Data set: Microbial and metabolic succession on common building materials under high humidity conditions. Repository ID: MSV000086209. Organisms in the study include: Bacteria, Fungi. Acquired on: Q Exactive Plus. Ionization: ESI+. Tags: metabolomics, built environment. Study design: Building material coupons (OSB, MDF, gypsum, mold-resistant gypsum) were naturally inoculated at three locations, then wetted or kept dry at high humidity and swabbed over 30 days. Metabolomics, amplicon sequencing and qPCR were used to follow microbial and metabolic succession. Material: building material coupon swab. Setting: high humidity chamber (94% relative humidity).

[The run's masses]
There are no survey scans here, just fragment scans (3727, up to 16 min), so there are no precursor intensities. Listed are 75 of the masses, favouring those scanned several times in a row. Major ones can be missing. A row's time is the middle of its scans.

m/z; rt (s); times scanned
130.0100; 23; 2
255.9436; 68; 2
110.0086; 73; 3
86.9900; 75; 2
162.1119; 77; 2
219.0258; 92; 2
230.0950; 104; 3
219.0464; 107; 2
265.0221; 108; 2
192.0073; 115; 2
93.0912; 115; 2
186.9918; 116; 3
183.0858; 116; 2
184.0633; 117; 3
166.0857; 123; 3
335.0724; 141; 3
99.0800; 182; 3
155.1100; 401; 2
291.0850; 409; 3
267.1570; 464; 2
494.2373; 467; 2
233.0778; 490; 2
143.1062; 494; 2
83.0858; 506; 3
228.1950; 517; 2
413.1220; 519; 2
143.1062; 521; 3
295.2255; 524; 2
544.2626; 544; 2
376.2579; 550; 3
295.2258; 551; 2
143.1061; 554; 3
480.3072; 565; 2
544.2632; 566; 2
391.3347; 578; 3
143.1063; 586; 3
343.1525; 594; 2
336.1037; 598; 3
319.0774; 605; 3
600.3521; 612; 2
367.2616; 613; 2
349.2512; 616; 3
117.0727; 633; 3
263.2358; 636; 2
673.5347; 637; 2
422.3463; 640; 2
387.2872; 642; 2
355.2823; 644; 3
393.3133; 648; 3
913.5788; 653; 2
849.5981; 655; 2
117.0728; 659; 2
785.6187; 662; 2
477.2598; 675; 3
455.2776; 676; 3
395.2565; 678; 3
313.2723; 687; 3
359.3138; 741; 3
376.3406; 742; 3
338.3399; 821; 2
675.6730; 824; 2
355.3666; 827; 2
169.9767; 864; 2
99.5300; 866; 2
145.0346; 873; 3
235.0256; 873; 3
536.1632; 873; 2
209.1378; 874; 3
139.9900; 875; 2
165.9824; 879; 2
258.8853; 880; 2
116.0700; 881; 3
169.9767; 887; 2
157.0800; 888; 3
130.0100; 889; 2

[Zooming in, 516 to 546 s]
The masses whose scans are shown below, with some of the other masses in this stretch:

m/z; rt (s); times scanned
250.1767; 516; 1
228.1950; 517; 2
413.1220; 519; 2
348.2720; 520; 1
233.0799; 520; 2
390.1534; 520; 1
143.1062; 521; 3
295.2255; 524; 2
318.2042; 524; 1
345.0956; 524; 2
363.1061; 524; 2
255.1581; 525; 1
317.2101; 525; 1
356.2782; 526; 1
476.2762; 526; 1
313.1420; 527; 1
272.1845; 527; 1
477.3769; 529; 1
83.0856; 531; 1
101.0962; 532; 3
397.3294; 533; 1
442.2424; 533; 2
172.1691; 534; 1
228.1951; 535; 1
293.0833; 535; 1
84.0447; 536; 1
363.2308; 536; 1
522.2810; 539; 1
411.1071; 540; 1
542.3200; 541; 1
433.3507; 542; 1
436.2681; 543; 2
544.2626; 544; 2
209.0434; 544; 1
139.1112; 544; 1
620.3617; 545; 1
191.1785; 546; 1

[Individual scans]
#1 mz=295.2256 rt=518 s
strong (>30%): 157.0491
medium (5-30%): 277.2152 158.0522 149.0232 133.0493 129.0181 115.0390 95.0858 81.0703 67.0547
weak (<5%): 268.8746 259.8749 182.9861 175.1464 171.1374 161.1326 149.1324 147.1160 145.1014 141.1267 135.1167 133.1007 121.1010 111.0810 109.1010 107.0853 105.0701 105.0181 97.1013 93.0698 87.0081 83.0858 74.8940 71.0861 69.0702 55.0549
Composition C18H31O3+; not identified further. Some main peaks are unassigned, so the spectrum may be mixed.

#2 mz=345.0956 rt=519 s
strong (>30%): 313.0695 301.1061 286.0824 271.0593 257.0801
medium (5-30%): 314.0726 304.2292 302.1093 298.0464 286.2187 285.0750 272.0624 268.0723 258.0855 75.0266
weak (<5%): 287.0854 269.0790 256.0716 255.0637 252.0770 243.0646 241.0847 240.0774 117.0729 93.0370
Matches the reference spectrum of Trypacidin. Formula C18H16O7, ion [M+H]+, structure COC(=O)C1=CC(=O)C=C(OC)C12Oc1cc(C)cc(OC)c1C2=O. Stereochemistry is not determined. Belongs to Benzofurans.
Assigned peaks: 313.0695: C17H13O6+ (CH4O lost); 301.1061: C17H17O5+ (CO2 lost); 286.0824: C16H14O5+•; 285.0750: C16H13O5+ (*C1=CC(=O)C=C(OC)C12Oc1cc(C)cc(OC)c1C2=O); 271.0593: C15H11O5+ (C3H6O2 lost); 269.0790: C16H13O4+ (C2H4O3 lost); 257.0801: C15H13O4+ (C3H4O3 lost); 255.0637: C15H11O4+ (C3H6O3 lost); 243.0646: C14H11O4+; 241.0847: C15H13O3+

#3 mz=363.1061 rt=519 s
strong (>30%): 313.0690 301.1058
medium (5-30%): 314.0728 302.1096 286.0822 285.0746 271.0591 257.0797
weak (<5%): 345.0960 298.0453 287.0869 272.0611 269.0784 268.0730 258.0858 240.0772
C18H19O8+; most likely C18H18O8 as [M+H]+. No structure assigned.
Assigned peaks: 313.0690: C17H13O6+; 301.1058: C17H17O5+ (CH2O3 lost); 286.0822: C16H14O5+•; 285.0746: C16H13O5+ (C2H6O3 lost); 271.0591: C15H11O5+ (C3H8O3 lost); 257.0797: C15H13O4+
Candidates for C18H18O8 [M+H]+, with the chance of each: 0.06 COC(=O)c1cc(OC)cc(OC)c1Oc1cc(C)cc(O)c1C(=O)O (in silico); 0.05 8'-O-methylasterric acid, COC(=O)c1cc(O)cc(OC)c1Oc1cc(C)cc(OC)c1C(=O)O; 0.89 not listed

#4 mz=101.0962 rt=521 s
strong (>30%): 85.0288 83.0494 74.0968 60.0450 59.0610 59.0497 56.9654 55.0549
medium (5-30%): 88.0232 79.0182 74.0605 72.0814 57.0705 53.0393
C6H13O+; most likely C6H12O as [M+H]+. No structure assigned. Some main peaks are unassigned, so the spectrum may be mixed.

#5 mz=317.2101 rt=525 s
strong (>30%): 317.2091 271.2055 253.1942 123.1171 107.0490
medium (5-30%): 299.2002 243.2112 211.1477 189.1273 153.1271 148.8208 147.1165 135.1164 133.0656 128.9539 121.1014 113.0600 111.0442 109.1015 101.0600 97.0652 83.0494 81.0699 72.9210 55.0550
Composition C20H29O3+; not identified further.
Assigned peaks: 317.2091: C20H29O3+ precursor; 299.2002: C20H27O2+ (H2O lost); 271.2055: C19H27O+ (CH2O2 lost); 253.1942: C19H25+ (CH2O2 + H2O lost); 243.2112: C18H27+ (C2H2O3 lost); 211.1477: C16H19+; 189.1273: C13H17O+; 153.1271: C10H17O+; 147.1165: C11H15+; 135.1164: C10H15+; 133.0656: C9H9O+; 123.1171: C9H15+; 121.1014: C9H13+; 113.0600: C6H9O2+; 111.0442: C6H7O2+; 109.1015: C8H13+; 107.0490: C7H7O+; 101.0600: C5H9O2+; 97.0652: C6H9O+; 83.0494: C5H7O+; 81.0699: C6H9+; 55.0550: C4H7+

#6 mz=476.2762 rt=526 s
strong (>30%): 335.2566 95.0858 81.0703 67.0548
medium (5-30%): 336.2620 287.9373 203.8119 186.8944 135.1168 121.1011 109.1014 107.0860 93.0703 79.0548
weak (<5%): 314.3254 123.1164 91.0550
lysophosphatidylethanolamine; LPE 18:3; C23H42NO7P; [M+H]+. Double-bond position and branching are not determined.
Assigned peaks: 335.2566: C21H35O3+; 135.1168: C10H15+; 123.1164: C9H15+; 121.1011: C9H13+; 109.1014: C8H13+; 107.0860: C8H11+; 95.0858: C7H11+; 93.0703: C7H9+; 91.0550: C7H7+; 81.0703: C6H9+; 79.0548: C6H7+; 67.0548: C5H7+

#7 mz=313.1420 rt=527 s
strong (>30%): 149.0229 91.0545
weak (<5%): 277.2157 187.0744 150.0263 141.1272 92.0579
[M+H]+ of C19H20O4: Benzyl butyl phthalate, CCCCOC(=O)c1ccccc1C(=O)OCc1ccccc1, or an isomer much like it. Likely class: Benzene and substituted derivatives.
Assigned peaks: 149.0229: C8H5O3+; 91.0545: C7H7+
Candidates for C19H20O4 [M+H]+, with the chance of each: 0.48 Benzyl butyl phthalate, CCCCOC(=O)c1ccccc1C(=O)OCc1ccccc1; 0.52 not listed

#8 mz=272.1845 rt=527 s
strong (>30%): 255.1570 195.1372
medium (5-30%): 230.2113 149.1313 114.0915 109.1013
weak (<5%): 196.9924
C14H26NO4+; most likely C14H22O4 as [M+NH4]+. No structure assigned.
Assigned peaks: 195.1372: C12H19O2+ (C2H7NO2 lost); 109.1013: C8H13+

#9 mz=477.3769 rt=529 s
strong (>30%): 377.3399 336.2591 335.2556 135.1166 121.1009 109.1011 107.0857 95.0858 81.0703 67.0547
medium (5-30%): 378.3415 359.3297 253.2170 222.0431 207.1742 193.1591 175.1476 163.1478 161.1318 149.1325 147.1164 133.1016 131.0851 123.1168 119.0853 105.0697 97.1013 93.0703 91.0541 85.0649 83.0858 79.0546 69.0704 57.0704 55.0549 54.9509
C26H53O7+; most likely C26H52O7 as [M+H]+. No structure assigned.
Assigned peaks: 377.3399: C25H45O2+; 359.3297: C25H43O+; 253.2170: C16H29O2+; 207.1742: C14H23O+; 193.1591: C13H21O+; 175.1476: C13H19+; 163.1478: C12H19+; 161.1318: C12H17+; 149.1325: C11H17+; 147.1164: C11H15+; 135.1166: C10H15+; 133.1016: C10H13+; 131.0851: C10H11+; 123.1168: C9H15+; 121.1009: C9H13+; 119.0853: C9H11+; 109.1011: C8H13+; 107.0857: C8H11+; 105.0697: C8H9+; 97.1013: C7H13+; 95.0858: C7H11+; 93.0703: C7H9+; 91.0541: C7H7+; 85.0649: C5H9O+; 83.0858: C6H11+; 81.0703: C6H9+; 79.0546: C6H7+; 69.0704: C5H9+; 67.0547: C5H7+; 57.0704: C4H9+; 55.0549: C4H7+

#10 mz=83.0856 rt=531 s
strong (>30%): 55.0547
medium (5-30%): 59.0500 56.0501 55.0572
Composition C6H11+; not identified further. May be an in-source fragment.
Assigned peaks: 55.0547: C4H7+ (C2H4 lost)

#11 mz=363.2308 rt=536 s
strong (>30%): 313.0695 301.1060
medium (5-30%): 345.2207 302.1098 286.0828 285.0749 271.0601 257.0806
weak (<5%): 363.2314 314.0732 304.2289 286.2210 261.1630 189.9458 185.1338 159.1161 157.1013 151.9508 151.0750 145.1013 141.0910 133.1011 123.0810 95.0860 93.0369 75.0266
Ion formula probably C25H31O2+. Another ion of the same compound would help confirm this. Some main peaks are unassigned, so the spectrum may be mixed.

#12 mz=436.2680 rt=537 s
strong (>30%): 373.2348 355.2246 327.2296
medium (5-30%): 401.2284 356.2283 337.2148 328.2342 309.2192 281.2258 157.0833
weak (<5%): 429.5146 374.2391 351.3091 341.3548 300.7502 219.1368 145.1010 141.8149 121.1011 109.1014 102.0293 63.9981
C24H38NO6+; most likely C24H34O6 as [M+NH4]+. No structure assigned.
Assigned peaks: 373.2348: C23H33O4+ (CH5NO2 lost); 355.2246: C23H31O3+; 337.2148: C23H29O2+; 309.2192: C22H29O+; 281.2258: C21H29+; 109.1014: C8H13+
Candidates for C24H34O6 [M+NH4]+, with the chance of each: 0.36 CC(C)C1=CC23CCC4C(C)(C(=O)O)CCCC4(C)C2CC1C(C(=O)O)C3C(=O)O; 0.06 CC(C)C1=CC23CCC4C(C)(C(=O)O)CCCC4(C)C2CC1C(OC=O)C3C(=O)O; 0.04 CC(C)C12C=C3C(CC4C(C)(C(=O)O)CCCC4(C)C3CC1)C(C(=O)O)C2C(=O)O; 0.54 not listed

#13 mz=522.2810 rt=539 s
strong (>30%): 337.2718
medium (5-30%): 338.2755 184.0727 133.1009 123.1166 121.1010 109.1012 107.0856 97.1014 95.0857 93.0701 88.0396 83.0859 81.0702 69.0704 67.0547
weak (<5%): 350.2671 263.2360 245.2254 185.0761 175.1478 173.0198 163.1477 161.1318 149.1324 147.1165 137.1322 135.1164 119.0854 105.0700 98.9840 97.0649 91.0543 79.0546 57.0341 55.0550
Probably LPS 18:2, C24H44NO9P, as [M+H]+.
Assigned peaks: 350.2671: C21H36NO3+; 337.2718: C21H37O3+; 263.2360: C18H31O+; 184.0727: C5H15NO4P+; 135.1164: C10H15+; 133.1009: C10H13+; 123.1166: C9H15+; 121.1010: C9H13+; 109.1012: C8H13+; 107.0856: C8H11+; 97.1014: C7H13+; 95.0857: C7H11+; 93.0701: C7H9+; 88.0396: C3H6NO2+; 83.0859: C6H11+; 81.0702: C6H9+; 79.0546: C6H7+; 69.0704: C5H9+; 67.0547: C5H7+

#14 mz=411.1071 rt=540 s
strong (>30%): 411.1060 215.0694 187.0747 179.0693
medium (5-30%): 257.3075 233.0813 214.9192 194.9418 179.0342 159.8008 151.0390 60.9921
Composition C22H19O8+; not identified further.
Assigned peaks: 411.1060: C22H19O8+ precursor; 233.0813: C13H13O4+; 215.0694: C13H11O3+; 187.0747: C12H11O2+; 179.0693: C10H11O3+; 179.0342: C9H7O4+; 151.0390: C8H7O3+; 60.9921: CHO3+

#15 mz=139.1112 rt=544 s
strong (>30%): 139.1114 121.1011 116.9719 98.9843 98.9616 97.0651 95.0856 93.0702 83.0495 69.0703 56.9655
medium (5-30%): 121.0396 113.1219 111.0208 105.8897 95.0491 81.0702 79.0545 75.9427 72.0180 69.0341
Composition C9H15O+; not identified further.
Assigned peaks: 139.1114: C9H15O+ precursor; 121.1011: C9H13+ (H2O lost); 97.0651: C6H9O+ (C3H6 lost); 95.0856: C7H11+ (C2H4O lost); 95.0491: C6H7O+ (C3H8 lost); 93.0702: C7H9+ (C2H6O lost); 83.0495: C5H7O+ (C4H8 lost); 81.0702: C6H9+ (C3H6O lost); 79.0545: C6H7+ (C3H8O lost); 69.0703: C5H9+ (C4H6O lost); 69.0341: C4H5O+ (C5H10 lost)

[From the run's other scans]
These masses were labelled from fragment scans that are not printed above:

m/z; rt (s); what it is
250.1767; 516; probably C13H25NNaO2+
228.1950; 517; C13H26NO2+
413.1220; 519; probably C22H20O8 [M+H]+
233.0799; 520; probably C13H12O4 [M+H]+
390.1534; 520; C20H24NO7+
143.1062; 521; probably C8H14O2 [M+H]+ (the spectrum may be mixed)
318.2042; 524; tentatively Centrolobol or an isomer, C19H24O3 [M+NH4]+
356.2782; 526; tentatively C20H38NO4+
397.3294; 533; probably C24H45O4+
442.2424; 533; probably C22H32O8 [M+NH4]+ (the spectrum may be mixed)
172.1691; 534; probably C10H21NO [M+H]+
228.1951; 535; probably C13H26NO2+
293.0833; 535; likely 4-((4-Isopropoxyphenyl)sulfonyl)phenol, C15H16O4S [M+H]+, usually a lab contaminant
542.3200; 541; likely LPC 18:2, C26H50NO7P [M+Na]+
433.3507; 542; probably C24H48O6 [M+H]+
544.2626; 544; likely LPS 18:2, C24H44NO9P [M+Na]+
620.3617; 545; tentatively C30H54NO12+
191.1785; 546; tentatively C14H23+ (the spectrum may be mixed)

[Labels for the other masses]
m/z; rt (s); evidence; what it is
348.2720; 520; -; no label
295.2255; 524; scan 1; probably C18H31O3+ (the spectrum may be mixed)
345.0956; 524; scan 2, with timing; putatively Trypacidin, C18H16O7 [M+H]+, though it may just be [M+H-H2O]+ of the molecule that gives 363.1061 (C18H18O8)
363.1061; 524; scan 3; probably C18H18O8 [M+H]+
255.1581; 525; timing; probably [M+H]+ of the molecule that gives 272.1845 (C14H22O4)
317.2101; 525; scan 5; C20H29O3+
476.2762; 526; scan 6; LPE 18:3, C23H42NO7P [M+H]+
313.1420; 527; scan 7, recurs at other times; Benzyl butyl phthalate or an isomer, C19H20O4 [M+H]+, usually a lab contaminant (perhaps background, or a peak's tail)
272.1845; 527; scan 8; probably C14H22O4 [M+NH4]+
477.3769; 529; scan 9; probably C26H52O7 [M+H]+
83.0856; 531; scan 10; probably C6H11+
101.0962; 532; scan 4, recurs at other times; probably C6H12O [M+H]+ (the spectrum may be mixed) (perhaps background, or a peak's tail)
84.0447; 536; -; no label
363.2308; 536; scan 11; tentatively C25H31O2+ (the spectrum may be mixed)
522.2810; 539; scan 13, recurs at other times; likely LPS 18:2, C24H44NO9P [M+H]+ (perhaps background, or a peak's tail)
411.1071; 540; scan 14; C22H19O8+
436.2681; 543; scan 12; probably C24H34O6 [M+NH4]+
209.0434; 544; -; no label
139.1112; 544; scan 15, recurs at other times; C9H15O+ (perhaps background, or a peak's tail)

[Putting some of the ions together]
- At 527 s, 2 masses probably come from one molecule, C14H22O4: 272.1845 [M+NH4]+ and 255.1581 [M+H]+.